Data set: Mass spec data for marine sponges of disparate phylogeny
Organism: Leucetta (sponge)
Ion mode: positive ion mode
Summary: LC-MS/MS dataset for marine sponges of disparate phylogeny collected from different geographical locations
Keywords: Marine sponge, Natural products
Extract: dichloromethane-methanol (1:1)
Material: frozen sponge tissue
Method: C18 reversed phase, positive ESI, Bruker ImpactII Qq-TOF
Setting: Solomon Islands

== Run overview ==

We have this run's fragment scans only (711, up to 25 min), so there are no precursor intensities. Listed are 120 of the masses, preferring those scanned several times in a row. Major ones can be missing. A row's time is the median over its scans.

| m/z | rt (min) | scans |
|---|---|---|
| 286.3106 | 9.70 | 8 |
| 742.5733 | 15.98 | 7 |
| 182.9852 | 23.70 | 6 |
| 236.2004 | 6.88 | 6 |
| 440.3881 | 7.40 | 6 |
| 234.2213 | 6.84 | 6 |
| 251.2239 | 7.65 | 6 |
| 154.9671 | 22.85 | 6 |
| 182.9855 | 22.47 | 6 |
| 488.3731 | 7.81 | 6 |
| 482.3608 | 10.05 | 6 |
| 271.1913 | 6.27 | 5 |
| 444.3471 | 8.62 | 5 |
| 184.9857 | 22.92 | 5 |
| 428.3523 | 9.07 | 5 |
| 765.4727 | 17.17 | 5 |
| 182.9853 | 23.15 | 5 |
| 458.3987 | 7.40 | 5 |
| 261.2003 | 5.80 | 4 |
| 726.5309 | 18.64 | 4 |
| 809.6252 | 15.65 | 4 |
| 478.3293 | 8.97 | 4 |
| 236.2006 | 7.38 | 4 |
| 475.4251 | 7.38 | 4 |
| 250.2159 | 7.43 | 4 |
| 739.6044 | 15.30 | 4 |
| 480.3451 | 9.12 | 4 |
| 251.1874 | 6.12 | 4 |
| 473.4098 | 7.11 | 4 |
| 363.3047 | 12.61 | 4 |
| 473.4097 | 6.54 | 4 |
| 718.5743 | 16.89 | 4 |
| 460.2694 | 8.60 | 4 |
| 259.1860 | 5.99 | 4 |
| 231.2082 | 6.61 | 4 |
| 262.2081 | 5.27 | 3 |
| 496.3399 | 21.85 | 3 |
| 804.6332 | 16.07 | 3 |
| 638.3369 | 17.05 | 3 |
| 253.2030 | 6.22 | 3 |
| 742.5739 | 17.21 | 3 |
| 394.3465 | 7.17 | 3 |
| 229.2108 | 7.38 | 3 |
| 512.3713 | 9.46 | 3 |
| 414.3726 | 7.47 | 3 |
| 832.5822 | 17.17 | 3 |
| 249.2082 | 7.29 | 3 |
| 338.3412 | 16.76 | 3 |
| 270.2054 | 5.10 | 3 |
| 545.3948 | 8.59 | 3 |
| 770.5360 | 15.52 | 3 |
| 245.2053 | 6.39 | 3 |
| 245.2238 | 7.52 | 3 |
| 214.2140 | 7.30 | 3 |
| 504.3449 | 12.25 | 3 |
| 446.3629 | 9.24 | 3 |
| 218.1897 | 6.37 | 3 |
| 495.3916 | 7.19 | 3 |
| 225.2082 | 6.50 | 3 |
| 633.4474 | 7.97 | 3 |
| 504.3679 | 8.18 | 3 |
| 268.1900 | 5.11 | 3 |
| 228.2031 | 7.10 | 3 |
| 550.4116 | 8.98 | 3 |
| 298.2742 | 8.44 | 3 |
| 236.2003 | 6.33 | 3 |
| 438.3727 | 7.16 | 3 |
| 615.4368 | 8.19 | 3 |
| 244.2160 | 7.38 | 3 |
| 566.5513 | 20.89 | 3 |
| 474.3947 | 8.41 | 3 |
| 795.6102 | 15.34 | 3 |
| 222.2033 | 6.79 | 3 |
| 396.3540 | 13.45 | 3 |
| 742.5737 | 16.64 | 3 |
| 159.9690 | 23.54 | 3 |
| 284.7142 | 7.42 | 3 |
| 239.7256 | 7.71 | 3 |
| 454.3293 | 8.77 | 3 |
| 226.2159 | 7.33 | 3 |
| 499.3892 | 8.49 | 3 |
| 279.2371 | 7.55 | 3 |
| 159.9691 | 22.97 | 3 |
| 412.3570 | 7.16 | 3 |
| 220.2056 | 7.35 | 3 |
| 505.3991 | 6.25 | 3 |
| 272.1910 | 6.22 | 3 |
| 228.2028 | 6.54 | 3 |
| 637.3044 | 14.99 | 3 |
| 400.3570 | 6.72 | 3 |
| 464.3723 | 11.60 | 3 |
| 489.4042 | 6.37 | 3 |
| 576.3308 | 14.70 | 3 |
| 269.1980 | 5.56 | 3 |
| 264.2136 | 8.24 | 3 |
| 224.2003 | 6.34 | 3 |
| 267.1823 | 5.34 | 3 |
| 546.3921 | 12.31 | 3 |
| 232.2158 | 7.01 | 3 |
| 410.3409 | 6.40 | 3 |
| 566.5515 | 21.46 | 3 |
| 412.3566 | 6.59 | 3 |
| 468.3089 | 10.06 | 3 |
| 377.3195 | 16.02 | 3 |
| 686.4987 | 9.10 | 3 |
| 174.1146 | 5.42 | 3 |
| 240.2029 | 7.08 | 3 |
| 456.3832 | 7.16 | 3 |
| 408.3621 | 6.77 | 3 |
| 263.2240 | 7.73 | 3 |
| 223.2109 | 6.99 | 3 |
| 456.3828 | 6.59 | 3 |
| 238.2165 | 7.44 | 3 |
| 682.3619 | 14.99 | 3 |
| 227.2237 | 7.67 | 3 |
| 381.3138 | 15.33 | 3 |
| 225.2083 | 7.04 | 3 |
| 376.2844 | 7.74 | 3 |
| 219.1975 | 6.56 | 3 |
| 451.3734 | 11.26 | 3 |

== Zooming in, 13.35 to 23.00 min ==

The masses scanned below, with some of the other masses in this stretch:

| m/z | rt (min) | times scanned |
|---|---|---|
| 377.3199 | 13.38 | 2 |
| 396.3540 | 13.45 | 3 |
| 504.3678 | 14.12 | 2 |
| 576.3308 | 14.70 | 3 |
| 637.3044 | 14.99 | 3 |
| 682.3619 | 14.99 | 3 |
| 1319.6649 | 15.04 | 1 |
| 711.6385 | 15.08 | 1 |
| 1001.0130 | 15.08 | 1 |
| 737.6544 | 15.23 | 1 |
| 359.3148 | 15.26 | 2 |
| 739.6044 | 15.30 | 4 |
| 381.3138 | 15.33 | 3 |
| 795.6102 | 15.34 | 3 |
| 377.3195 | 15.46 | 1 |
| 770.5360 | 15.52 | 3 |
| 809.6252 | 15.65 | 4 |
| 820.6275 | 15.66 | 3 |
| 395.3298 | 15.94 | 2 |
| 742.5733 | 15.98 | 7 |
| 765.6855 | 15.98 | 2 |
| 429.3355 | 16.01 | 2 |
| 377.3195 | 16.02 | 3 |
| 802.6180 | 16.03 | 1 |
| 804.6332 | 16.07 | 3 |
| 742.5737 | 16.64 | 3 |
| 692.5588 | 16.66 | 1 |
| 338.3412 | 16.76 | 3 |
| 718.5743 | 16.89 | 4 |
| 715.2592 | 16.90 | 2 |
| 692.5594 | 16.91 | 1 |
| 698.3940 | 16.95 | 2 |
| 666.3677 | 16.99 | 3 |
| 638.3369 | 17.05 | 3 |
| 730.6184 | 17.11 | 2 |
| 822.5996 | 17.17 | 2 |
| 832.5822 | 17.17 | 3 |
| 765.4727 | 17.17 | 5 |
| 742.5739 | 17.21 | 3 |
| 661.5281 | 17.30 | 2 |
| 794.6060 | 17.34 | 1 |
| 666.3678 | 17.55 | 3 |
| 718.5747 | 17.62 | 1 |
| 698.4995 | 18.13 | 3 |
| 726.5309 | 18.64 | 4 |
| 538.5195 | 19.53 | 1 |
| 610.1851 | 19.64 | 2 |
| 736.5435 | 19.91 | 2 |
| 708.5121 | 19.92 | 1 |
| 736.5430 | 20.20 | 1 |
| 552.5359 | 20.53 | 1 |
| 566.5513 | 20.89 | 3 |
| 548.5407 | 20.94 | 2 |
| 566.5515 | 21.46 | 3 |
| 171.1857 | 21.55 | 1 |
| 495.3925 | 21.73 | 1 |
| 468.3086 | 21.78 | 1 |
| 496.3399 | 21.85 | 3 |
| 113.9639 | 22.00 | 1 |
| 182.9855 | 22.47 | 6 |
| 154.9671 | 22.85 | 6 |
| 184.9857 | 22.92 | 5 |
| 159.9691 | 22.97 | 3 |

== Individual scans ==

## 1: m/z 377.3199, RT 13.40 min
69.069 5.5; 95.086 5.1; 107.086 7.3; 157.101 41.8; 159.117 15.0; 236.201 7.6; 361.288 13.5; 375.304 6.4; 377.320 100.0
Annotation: Best ion formula, uncertain: C28H41+.
Structure candidates for C28H44O2 [M+H-2H2O]+, most likely first:
0.05 CC(C)C(C)C=CC(C)C1CCC2C3=CC=C4CC(O)C(O)CC4(C)C3CCC21C
0.05 CC1=C(C=CC2=CCCC3(C)C2CCC3C(C)C=CC(C)C(C)C)CC(O)CC1O
0.90 something else
Assigned peaks:
377.320 = C28H41+ (precursor)
361.288 = C27H37+ loss of CH4
159.117 = C12H15+
157.101 = C12H13+
107.086 = C8H11+
95.086 = C7H11+
69.069 = C5H9+

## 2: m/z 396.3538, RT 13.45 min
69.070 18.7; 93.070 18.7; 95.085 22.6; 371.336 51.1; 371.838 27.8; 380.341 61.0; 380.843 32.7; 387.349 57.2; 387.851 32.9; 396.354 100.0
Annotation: Small ions: 95.085 C7H11+, 93.070 C7H9+, 69.070 C5H9+. No confident formula. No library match.

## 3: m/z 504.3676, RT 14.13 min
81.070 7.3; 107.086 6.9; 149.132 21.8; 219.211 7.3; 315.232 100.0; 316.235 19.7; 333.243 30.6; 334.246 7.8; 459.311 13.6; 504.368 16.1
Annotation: Likely formula C30H46O5 ([M+NH4]+, ion C30H50NO5+).
Assigned peaks:
504.368 = C30H50NO5+ (precursor)
459.311 = C28H43O5+ loss of C2H7N
333.243 = C21H33O3+
315.232 = C21H31O2+
219.211 = C16H27+
149.132 = C11H17+
107.086 = C8H11+
81.070 = C6H9+

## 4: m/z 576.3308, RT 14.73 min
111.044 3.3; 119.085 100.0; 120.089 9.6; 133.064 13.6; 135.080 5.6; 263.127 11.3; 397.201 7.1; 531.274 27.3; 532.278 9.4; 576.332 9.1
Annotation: Precursor loses C2H7N to 531.274. Small ions: 119.085 C9H11+. No confident formula. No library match.

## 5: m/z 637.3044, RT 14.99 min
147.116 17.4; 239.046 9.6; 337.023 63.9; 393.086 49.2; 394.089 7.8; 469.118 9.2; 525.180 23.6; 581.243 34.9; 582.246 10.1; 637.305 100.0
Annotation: Best ion formula, uncertain: C33H51O8P2+.
Assigned peaks:
637.305 = C33H51O8P2+ (precursor)
581.243 = C29H43O8P2+ loss of C4H8
525.180 = C25H35O8P2+
469.118 = C21H27O8P2+
393.086 = C15H23O8P2+
147.116 = C11H15+

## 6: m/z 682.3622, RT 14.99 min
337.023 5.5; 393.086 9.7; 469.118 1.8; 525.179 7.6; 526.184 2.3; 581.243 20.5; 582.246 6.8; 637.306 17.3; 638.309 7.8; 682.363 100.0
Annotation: Precursor loses C2H7N to 637.306. No confident formula. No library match.

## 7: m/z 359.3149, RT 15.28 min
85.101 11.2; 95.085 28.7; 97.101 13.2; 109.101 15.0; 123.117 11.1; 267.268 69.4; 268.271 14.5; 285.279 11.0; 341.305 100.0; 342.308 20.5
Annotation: Tentative: MG 18:0 (C21H42O4, [M+H]+). Class: monoacylglycerol.
Assigned peaks:
341.305 = C21H41O3+ loss of H2O
285.279 = C18H37O2+ loss of C3H6O2
267.268 = C18H35O+ loss of C3H8O3
123.117 = C9H15+
109.101 = C8H13+
97.101 = C7H13+
95.085 = C7H11+
85.101 = C6H13+

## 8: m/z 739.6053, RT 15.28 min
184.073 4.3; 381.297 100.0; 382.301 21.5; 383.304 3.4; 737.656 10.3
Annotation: Comes out with scan 7, and together they fit one molecule, C21H42O4, as [M+H]+ there and [2M+Na]+ here. The ion is then C42H84NaO8+.

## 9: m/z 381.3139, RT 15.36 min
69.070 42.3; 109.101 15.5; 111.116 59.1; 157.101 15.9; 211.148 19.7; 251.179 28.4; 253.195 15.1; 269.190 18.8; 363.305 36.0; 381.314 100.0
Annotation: The ion is C27H41O+. Likely class: Steroids and steroid derivatives.
Assigned peaks:
381.314 = C27H41O+ (precursor)
363.305 = C27H39+ loss of H2O
269.190 = C19H25O+
253.195 = C19H25+
251.179 = C19H23+
211.148 = C16H19+
157.101 = C12H13+
111.116 = C8H15+
109.101 = C8H13+
69.070 = C5H9+

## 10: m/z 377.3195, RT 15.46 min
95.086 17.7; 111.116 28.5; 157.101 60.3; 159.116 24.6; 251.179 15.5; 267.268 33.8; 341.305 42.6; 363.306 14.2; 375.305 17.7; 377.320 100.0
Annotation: The ion is C28H41+. This scan alone may not settle the call.
Assigned peaks:
377.320 = C28H41+ (precursor)
363.306 = C27H39+ loss of CH2
251.179 = C19H23+
159.116 = C12H15+
157.101 = C12H13+
111.116 = C8H15+
95.086 = C7H11+

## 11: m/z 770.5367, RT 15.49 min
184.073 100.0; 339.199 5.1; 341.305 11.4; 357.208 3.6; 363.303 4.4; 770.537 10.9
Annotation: Tentatively the lipid PC 34:4;O (C42H76NO9P, [M+H]+). This scan alone may not settle the call.
Assigned peaks:
770.537 = C42H77NO9P+ (precursor)
341.305 = C21H41O3+
184.073 = C5H15NO4P+

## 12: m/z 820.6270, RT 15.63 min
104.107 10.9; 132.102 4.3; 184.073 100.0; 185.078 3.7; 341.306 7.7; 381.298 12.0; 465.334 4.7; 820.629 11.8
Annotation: Likely formula C48H86NO7P ([M+H]+, ion C48H87NO7P+). Likely class: Glycerophospholipids.
Assigned peaks:
820.629 = C48H87NO7P+ (precursor)
465.334 = C24H50O6P+
381.298 = C23H41O4+
341.306 = C21H41O3+
184.073 = C5H15NO4P+
132.102 = C6H14NO2+
104.107 = C5H14NO+

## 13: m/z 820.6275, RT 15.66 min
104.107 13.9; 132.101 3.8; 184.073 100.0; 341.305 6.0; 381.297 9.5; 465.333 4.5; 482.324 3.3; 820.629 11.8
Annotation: Likely formula C48H86NO7P ([M+H]+, ion C48H87NO7P+). Likely class: Glycerophospholipids.
Assigned peaks:
820.629 = C48H87NO7P+ (precursor)
465.333 = C24H50O6P+
381.297 = C23H41O4+
341.305 = C21H41O3+
184.073 = C5H15NO4P+
104.107 = C5H14NO+

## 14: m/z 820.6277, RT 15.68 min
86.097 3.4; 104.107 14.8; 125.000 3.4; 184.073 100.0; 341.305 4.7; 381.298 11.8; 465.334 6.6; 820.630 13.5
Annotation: Likely formula C48H86NO7P ([M+H]+, ion C48H87NO7P+).
Assigned peaks:
820.630 = C48H87NO7P+ (precursor)
465.334 = C24H50O6P+
381.298 = C23H41O4+
341.305 = C21H41O3+
184.073 = C5H15NO4P+
104.107 = C5H14NO+

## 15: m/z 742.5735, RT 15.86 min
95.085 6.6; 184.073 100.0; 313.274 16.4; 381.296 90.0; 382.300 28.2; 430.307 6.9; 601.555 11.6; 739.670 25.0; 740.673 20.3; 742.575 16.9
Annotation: Best ion formula, uncertain: C42H81NO7P+.

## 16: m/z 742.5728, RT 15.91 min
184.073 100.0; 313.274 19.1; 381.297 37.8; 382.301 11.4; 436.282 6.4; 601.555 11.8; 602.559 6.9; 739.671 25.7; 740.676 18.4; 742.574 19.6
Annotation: Best ion formula, uncertain: C42H81NO7P+.
Assigned peaks:
742.574 = C42H81NO7P+ (precursor)
602.559 = C36H77NO3P+
601.555 = C40H73O3+
436.282 = C21H43NO6P+
381.297 = C23H41O4+
313.274 = C19H37O3+
184.073 = C5H15NO4P+

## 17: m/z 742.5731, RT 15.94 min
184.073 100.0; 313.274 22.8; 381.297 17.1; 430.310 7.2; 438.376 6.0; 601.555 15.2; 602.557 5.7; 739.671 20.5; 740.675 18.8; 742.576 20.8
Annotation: Best ion formula, uncertain: C42H81NO7P+.
Assigned peaks:
742.576 = C42H81NO7P+ (precursor)
601.555 = C40H73O3+
430.310 = C23H45NO4P+
381.297 = C23H41O4+
313.274 = C19H37O3+
184.073 = C5H15NO4P+

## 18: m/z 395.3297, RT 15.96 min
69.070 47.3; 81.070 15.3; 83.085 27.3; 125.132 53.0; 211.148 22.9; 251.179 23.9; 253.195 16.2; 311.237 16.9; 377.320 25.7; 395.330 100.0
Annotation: Likely formula C28H42O ([M+H]+, ion C28H43O+). Likely class: Steroids and steroid derivatives.
Structure candidates, most likely first:
0.34 CC(C)C(C)C=CC(C)C1CC=C2C3=C(CCC21C)C1(C)CCC(O)CC1=CC3 as [M+H]+
0.14 Cerevisterol, CC(C)C(C)C=CC(C)C1CCC2C3=CC(O)C4(O)CC(O)CCC4(C)C3CCC21C as [M+H-2H2O]+
0.52 something else
Assigned peaks:
395.330 = C28H43O+ (precursor)
377.320 = C28H41+ loss of H2O
311.237 = C22H31O+ loss of C6H12
253.195 = C19H25+
251.179 = C19H23+
211.148 = C16H19+
125.132 = C9H17+
83.085 = C6H11+
81.070 = C6H9+
69.070 = C5H9+

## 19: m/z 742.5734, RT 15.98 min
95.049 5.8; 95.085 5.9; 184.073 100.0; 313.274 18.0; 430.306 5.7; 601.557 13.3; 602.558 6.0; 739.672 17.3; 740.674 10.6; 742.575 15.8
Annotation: Best ion formula, uncertain: C42H81NO7P+. Likely class: Glycerophospholipids.
Assigned peaks:
742.575 = C42H81NO7P+ (precursor)
601.557 = C40H73O3+
430.306 = C23H45NO4P+
313.274 = C19H37O3+
184.073 = C5H15NO4P+
95.085 = C7H11+
95.049 = C6H7O+

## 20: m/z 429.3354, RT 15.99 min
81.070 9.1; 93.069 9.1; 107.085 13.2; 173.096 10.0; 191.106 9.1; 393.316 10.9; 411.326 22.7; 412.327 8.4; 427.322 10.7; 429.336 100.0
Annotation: The ion is C28H45O3+. Likely class: Steroids and steroid derivatives.
Assigned peaks:
429.336 = C28H45O3+ (precursor)
411.326 = C28H43O2+ loss of H2O
393.316 = C28H41O+ loss of 2 H2O
191.106 = C12H15O2+
173.096 = C12H13O+
107.085 = C8H11+
93.069 = C7H9+
81.070 = C6H9+

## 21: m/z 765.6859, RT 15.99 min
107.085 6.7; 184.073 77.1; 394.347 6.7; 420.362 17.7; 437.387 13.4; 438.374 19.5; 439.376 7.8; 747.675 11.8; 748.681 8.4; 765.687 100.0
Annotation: Precursor loses H2O to 747.675. No confident formula. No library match.

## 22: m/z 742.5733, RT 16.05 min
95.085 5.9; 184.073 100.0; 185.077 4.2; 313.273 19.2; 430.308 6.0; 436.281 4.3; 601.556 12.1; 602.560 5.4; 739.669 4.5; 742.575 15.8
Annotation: Best ion formula, uncertain: C42H81NO7P+. Likely class: Glycerophospholipids.
Assigned peaks:
742.575 = C42H81NO7P+ (precursor)
601.556 = C40H73O3+
436.281 = C21H43NO6P+
430.308 = C23H45NO4P+
313.273 = C19H37O3+
184.073 = C5H15NO4P+
95.085 = C7H11+

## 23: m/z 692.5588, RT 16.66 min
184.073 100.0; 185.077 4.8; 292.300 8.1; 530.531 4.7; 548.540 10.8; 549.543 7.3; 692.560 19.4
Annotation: ether phosphatidylcholine; PC O-30:0; C38H78NO7P; [M+H]+.
Assigned peaks:
692.560 = C38H79NO7P+ (precursor)
548.540 = C36H70NO2+
530.531 = C36H68NO+
292.300 = C20H38N+
184.073 = C5H15NO4P+

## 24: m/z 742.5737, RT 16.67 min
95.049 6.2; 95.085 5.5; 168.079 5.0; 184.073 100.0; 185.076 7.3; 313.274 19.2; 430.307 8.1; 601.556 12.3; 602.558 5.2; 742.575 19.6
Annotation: The ion is C42H81NO7P+.
Assigned peaks:
742.575 = C42H81NO7P+ (precursor)
601.556 = C40H73O3+
430.307 = C23H45NO4P+
313.274 = C19H37O3+
184.073 = C5H15NO4P+
168.079 = C5H15NO3P+
95.085 = C7H11+
95.049 = C6H7O+

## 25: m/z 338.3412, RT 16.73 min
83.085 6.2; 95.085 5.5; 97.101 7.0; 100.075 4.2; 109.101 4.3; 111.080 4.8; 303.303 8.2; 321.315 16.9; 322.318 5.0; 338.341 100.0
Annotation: Likely formula C22H43NO ([M+H]+, ion C22H44NO+).
Assigned peaks:
338.341 = C22H44NO+ (precursor)
321.315 = C22H41O+ loss of NH3
303.303 = C22H39+ loss of H2O + NH3
111.080 = C7H11O+
109.101 = C8H13+
100.075 = C5H10NO+
97.101 = C7H13+
95.085 = C7H11+
83.085 = C6H11+

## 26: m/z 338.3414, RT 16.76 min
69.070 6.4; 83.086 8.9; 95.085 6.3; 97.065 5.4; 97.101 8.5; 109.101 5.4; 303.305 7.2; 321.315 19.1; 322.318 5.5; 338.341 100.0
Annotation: Lipid FA 22:1 amide (C22H43NO, [M+H]+); chains and positions are not fixed.
Assigned peaks:
338.341 = C22H44NO+ (precursor)
321.315 = C22H41O+ loss of NH3
303.305 = C22H39+ loss of H2O + NH3
109.101 = C8H13+
97.101 = C7H13+
97.065 = C6H9O+
95.085 = C7H11+
83.086 = C6H11+
69.070 = C5H9+

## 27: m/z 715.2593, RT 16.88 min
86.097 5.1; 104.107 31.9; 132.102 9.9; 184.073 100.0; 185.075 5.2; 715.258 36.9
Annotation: Small ions: 104.107 C5H14NO+, 86.097 C5H12N+. No confident formula. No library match.

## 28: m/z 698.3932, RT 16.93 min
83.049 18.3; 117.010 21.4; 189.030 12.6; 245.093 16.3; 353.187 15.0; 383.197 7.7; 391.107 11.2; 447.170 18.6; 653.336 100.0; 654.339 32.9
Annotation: Precursor loses C2H7N to 653.336. No confident formula. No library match.

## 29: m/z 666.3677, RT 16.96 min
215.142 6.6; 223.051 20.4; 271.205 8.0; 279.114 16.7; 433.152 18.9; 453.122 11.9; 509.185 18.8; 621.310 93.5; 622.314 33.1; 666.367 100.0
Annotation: Precursor loses C2H7N to 621.310. No confident formula. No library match.

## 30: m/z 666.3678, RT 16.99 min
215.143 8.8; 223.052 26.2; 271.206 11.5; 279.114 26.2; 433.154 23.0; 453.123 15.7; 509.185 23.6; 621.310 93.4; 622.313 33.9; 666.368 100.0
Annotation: Precursor loses C2H7N to 621.310. No confident formula. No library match.

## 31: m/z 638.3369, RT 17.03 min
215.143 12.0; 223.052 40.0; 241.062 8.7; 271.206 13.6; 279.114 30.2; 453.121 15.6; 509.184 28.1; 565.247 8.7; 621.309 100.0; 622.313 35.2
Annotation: Best ion formula, uncertain: C33H54NO7P2+.
Structure candidates for C33H50O7P2 [M+NH4]+, most likely first:
0.45 CC(C)(C)c1ccc(OP2OCC3(CO2)COP(=O)(Oc2ccc(C(C)(C)C)cc2C(C)(C)C)OC3)c(C(C)(C)C)c1
0.55 something else
Assigned peaks:
621.309 = C33H51O7P2+ loss of NH3
565.247 = C29H43O7P2+ loss of C4H11N
509.184 = C25H35O7P2+
453.121 = C21H27O7P2+
271.206 = C19H27O+
241.062 = C11H14O4P+
223.052 = C11H12O3P+
215.143 = C15H19O+

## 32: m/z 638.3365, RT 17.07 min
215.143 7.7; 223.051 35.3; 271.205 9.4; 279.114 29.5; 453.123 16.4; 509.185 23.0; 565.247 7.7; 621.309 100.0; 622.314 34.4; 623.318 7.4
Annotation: Best ion formula, uncertain: C33H54NO7P2+.
Structure candidates for C33H50O7P2 [M+NH4]+, most likely first:
0.45 CC(C)(C)c1ccc(OP2OCC3(CO2)COP(=O)(Oc2ccc(C(C)(C)C)cc2C(C)(C)C)OC3)c(C(C)(C)C)c1
0.55 something else
Assigned peaks:
621.309 = C33H51O7P2+ loss of NH3
565.247 = C29H43O7P2+ loss of C4H11N
509.185 = C25H35O7P2+
453.123 = C21H27O7P2+
271.205 = C19H27O+
223.051 = C11H12O3P+
215.143 = C15H19O+

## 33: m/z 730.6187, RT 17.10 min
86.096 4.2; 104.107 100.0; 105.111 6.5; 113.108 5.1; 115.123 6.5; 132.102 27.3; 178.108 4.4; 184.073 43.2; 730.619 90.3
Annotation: Small ions: 115.123 C6H15N2+, 113.108 C6H13N2+, 104.107 C5H14NO+. No confident formula. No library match.

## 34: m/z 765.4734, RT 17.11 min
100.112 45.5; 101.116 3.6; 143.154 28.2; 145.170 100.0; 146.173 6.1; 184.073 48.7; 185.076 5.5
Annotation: Small ions: 145.170 C8H21N2+, 143.154 C8H19N2+, 100.112 C6H14N+. No confident formula. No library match.

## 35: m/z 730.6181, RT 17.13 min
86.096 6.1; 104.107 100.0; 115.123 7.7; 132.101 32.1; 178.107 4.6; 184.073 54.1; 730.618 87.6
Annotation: Small ions: 115.123 C6H15N2+, 104.107 C5H14NO+, 86.096 C5H12N+. No confident formula. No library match.

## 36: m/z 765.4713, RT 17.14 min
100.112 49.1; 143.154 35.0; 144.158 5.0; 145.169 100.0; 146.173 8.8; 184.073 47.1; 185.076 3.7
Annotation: Small ions: 145.169 C8H21N2+, 143.154 C8H19N2+, 100.112 C6H14N+. No confident formula. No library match.

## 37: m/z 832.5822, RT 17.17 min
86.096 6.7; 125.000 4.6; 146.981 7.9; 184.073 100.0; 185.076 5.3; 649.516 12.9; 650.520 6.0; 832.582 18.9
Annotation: Likely formula C48H82NO8P ([M+H]+, ion C48H83NO8P+). Likely class: Glycerophospholipids.
Assigned peaks:
832.582 = C48H83NO8P+ (precursor)
184.073 = C5H15NO4P+
125.000 = C2H6O4P+
86.096 = C5H12N+

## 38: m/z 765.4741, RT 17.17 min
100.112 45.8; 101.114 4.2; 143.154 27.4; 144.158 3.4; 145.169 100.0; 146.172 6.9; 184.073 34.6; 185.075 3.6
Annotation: Small ions: 145.169 C8H21N2+, 143.154 C8H19N2+, 100.112 C6H14N+. No confident formula. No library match.

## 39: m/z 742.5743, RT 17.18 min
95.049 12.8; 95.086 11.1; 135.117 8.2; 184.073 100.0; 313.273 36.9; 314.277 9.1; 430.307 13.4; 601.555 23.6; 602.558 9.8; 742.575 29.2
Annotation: Best ion formula, uncertain: C42H81NO7P+. Likely class: Glycerophospholipids.
Assigned peaks:
742.575 = C42H81NO7P+ (precursor)
601.555 = C40H73O3+
430.307 = C23H45NO4P+
313.273 = C19H37O3+
184.073 = C5H15NO4P+
135.117 = C10H15+
95.086 = C7H11+
95.049 = C6H7O+

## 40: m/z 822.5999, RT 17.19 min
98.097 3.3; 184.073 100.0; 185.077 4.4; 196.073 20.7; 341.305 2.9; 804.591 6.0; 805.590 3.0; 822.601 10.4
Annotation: Best ion formula, uncertain: C47H85NO8P+. Likely class: Glycerophospholipids. This scan alone may not settle the call.
Assigned peaks:
822.601 = C47H85NO8P+ (precursor)
804.591 = C47H83NO7P+ loss of H2O
196.073 = C6H15NO4P+
184.073 = C5H15NO4P+

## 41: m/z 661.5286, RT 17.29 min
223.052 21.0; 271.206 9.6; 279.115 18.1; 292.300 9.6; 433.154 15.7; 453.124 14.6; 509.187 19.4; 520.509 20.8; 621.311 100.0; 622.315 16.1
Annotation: The ion is C36H74N2O6P+. Some main peaks are unassigned, so the spectrum may be mixed.

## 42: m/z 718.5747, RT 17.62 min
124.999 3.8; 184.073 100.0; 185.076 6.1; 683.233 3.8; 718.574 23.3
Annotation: Probably PC O-32:1, C40H80NO7P, as [M+H]+.
Assigned peaks:
718.574 = C40H81NO7P+ (precursor)
184.073 = C5H15NO4P+

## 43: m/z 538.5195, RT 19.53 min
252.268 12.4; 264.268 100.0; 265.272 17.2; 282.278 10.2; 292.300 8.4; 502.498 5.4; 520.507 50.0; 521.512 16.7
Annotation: Cer 18:1;O2/16:0, C34H67NO3, [M+H]+; ceramide by its class-specific fragments.
Assigned peaks:
520.507 = C34H66NO2+ loss of H2O
502.498 = C34H64NO+ loss of 2 H2O
292.300 = C20H38N+
282.278 = C18H36NO+
264.268 = C18H34N+
252.268 = C17H34N+

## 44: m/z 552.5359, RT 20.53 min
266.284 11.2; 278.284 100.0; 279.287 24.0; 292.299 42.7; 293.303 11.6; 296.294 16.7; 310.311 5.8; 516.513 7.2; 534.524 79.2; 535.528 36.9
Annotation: Likely formula C35H69NO3 ([M+H]+, ion C35H70NO3+). Likely class: Sphingolipids.
Assigned peaks:
534.524 = C35H68NO2+ loss of H2O
516.513 = C35H66NO+ loss of 2 H2O
310.311 = C20H40NO+
296.294 = C19H38NO+
292.299 = C20H38N+
278.284 = C19H36N+
266.284 = C18H36N+

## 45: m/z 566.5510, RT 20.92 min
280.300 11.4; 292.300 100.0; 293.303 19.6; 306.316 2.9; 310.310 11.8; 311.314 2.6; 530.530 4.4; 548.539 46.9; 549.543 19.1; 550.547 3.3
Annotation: Likely formula C36H71NO3 ([M+H]+, ion C36H72NO3+). Likely class: Sphingolipids.
Assigned peaks:
548.539 = C36H70NO2+ loss of H2O
530.530 = C36H68NO+ loss of 2 H2O
310.310 = C20H40NO+
292.300 = C20H38N+
280.300 = C19H38N+

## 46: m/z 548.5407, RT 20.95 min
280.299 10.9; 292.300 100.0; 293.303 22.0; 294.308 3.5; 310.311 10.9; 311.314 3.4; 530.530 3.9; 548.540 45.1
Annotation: Appears at about the same time as scan 45, and the two masses fit one molecule, C36H71NO3, as [M+H]+ there and [M+H-H2O]+ here. So this ion is probably C36H70NO2+.
Assigned peaks:
548.540 = C36H70NO2+ (precursor)
310.311 = C20H40NO+
292.300 = C20H38N+
280.299 = C19H38N+

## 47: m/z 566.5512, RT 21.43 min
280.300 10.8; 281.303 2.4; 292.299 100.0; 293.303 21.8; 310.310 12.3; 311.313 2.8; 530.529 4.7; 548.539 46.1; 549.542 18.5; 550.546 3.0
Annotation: Likely formula C36H71NO3 ([M+H]+, ion C36H72NO3+). Likely class: Sphingolipids.
Assigned peaks:
548.539 = C36H70NO2+ loss of H2O
530.529 = C36H68NO+ loss of 2 H2O
310.310 = C20H40NO+
292.299 = C20H38N+
280.300 = C19H38N+

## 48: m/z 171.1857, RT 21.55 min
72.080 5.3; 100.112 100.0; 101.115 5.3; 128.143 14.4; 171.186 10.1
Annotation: Likely formula C10H22N2 ([M+H]+, ion C10H23N2+).
Assigned peaks:
171.186 = C10H23N2+ (precursor)
128.143 = C8H18N+ loss of C2H5N
100.112 = C6H14N+ loss of C4H9N
72.080 = C4H10N+ loss of C6H13N

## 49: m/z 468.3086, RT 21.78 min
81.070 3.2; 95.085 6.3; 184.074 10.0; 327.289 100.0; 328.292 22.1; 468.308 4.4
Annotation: The ion is C22H47NO7P+.
Assigned peaks:
468.308 = C22H47NO7P+ (precursor)
327.289 = C20H39O3+
184.074 = C5H15NO4P+
95.085 = C7H11+

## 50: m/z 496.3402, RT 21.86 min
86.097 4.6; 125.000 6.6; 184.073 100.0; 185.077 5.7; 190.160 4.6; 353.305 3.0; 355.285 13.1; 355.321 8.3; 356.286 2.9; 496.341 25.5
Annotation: The ion is C24H51NO7P+. Likely class: Glycerophospholipids.
Assigned peaks:
496.341 = C24H51NO7P+ (precursor)
355.321 = C22H43O3+
355.285 = C21H39O4+
190.160 = C13H20N+
184.073 = C5H15NO4P+
125.000 = C2H6O4P+
86.097 = C5H12N+

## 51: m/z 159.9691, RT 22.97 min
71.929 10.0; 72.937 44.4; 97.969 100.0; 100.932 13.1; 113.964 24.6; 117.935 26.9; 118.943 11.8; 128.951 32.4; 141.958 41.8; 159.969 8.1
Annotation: Reads as inorganic or metal-containing ion.

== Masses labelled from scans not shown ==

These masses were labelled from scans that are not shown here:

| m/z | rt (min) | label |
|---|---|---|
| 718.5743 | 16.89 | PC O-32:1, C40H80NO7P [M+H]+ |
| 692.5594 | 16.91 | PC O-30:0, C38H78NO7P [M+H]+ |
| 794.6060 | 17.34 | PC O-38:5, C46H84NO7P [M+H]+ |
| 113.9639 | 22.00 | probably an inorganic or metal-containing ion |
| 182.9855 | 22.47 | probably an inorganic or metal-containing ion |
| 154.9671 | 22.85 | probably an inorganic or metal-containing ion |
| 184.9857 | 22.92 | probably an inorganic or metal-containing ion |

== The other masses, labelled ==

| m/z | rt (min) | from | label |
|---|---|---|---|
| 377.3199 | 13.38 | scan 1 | tentatively C28H41+ |
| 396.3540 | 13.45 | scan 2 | not assigned |
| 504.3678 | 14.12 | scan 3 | probably C30H46O5 [M+NH4]+ |
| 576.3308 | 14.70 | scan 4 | not assigned |
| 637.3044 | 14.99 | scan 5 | tentatively C33H51O8P2+ |
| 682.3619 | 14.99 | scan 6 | not assigned |
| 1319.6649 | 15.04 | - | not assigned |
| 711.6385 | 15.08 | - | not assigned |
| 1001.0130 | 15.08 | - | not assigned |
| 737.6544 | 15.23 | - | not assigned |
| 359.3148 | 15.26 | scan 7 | tentatively MG 18:0 or an isomer, C21H42O4 [M+H]+ |
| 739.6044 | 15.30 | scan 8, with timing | probably [2M+Na]+ of the molecule that gives 359.3148 (tentatively MG 18:0 or an isomer) |
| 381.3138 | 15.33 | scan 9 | C27H41O+ |
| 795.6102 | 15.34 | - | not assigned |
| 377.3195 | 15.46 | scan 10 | probably C28H41+ |
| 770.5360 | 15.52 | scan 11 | tentatively PC 34:4;O, C42H76NO9P [M+H]+ |
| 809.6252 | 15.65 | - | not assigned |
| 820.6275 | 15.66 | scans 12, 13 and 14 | probably C48H86NO7P [M+H]+ |
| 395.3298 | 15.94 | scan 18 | probably C28H42O [M+H]+ |
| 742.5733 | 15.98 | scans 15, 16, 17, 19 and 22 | tentatively C42H81NO7P+ |
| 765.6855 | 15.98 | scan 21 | not assigned |
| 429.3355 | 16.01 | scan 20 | C28H45O3+ |
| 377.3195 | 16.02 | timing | probably [M+H-H2O]+ of the molecule that gives 395.3298 (C28H42O) |
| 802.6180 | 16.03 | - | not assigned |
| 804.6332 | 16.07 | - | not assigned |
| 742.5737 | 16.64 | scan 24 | C42H81NO7P+ |
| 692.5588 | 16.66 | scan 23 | PC O-30:0, C38H78NO7P [M+H]+ |
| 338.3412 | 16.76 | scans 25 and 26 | FA 22:1 amide, C22H43NO [M+H]+, usually a lab contaminant |
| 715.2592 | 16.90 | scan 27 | not assigned |
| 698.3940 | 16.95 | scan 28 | not assigned |
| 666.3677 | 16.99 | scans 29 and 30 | not assigned |
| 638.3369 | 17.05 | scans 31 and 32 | tentatively C33H54NO7P2+ |
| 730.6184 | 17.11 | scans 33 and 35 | not assigned |
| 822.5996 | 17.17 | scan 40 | tentatively C47H85NO8P+ |
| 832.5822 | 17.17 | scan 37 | probably C48H82NO8P [M+H]+ |
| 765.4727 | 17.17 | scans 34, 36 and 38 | not assigned |
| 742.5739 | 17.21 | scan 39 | tentatively C42H81NO7P+ |
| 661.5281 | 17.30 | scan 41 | probably C36H74N2O6P+ (the spectrum may be mixed) |
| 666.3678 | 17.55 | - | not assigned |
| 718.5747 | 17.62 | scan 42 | likely PC O-32:1, C40H80NO7P [M+H]+ |
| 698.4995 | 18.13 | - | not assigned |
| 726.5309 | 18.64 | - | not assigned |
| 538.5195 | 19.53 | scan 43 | Cer 18:1;O2/16:0, C34H67NO3 [M+H]+ |
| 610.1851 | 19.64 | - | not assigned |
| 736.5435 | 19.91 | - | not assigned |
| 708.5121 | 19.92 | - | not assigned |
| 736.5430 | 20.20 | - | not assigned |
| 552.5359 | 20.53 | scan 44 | probably C35H69NO3 [M+H]+ |
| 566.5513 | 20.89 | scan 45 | probably C36H71NO3 [M+H]+ |
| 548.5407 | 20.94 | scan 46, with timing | probably [M+H-H2O]+ of the molecule that gives 566.5513 (C36H71NO3) |
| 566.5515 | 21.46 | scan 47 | probably C36H71NO3 [M+H]+ |
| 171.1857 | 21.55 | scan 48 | probably C10H22N2 [M+H]+ |
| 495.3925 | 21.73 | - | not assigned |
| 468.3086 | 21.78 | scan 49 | C22H47NO7P+ |
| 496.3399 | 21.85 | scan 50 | C24H51NO7P+ |
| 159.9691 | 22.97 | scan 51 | probably an inorganic or metal-containing ion |

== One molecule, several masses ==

- At 15.26 min, 2 masses probably come from one molecule, tentatively MG 18:0 or an isomer (C21H42O4): 359.3148 [M+H]+ and 739.6044 [2M+Na]+.
- At 15.94 min, 2 masses probably come from one molecule, C28H42O: 395.3298 [M+H]+ and 377.3195 [M+H-H2O]+.
- At 20.89 min, 2 masses probably come from one molecule, C36H71NO3: 566.5513 [M+H]+ and 548.5407 [M+H-H2O]+.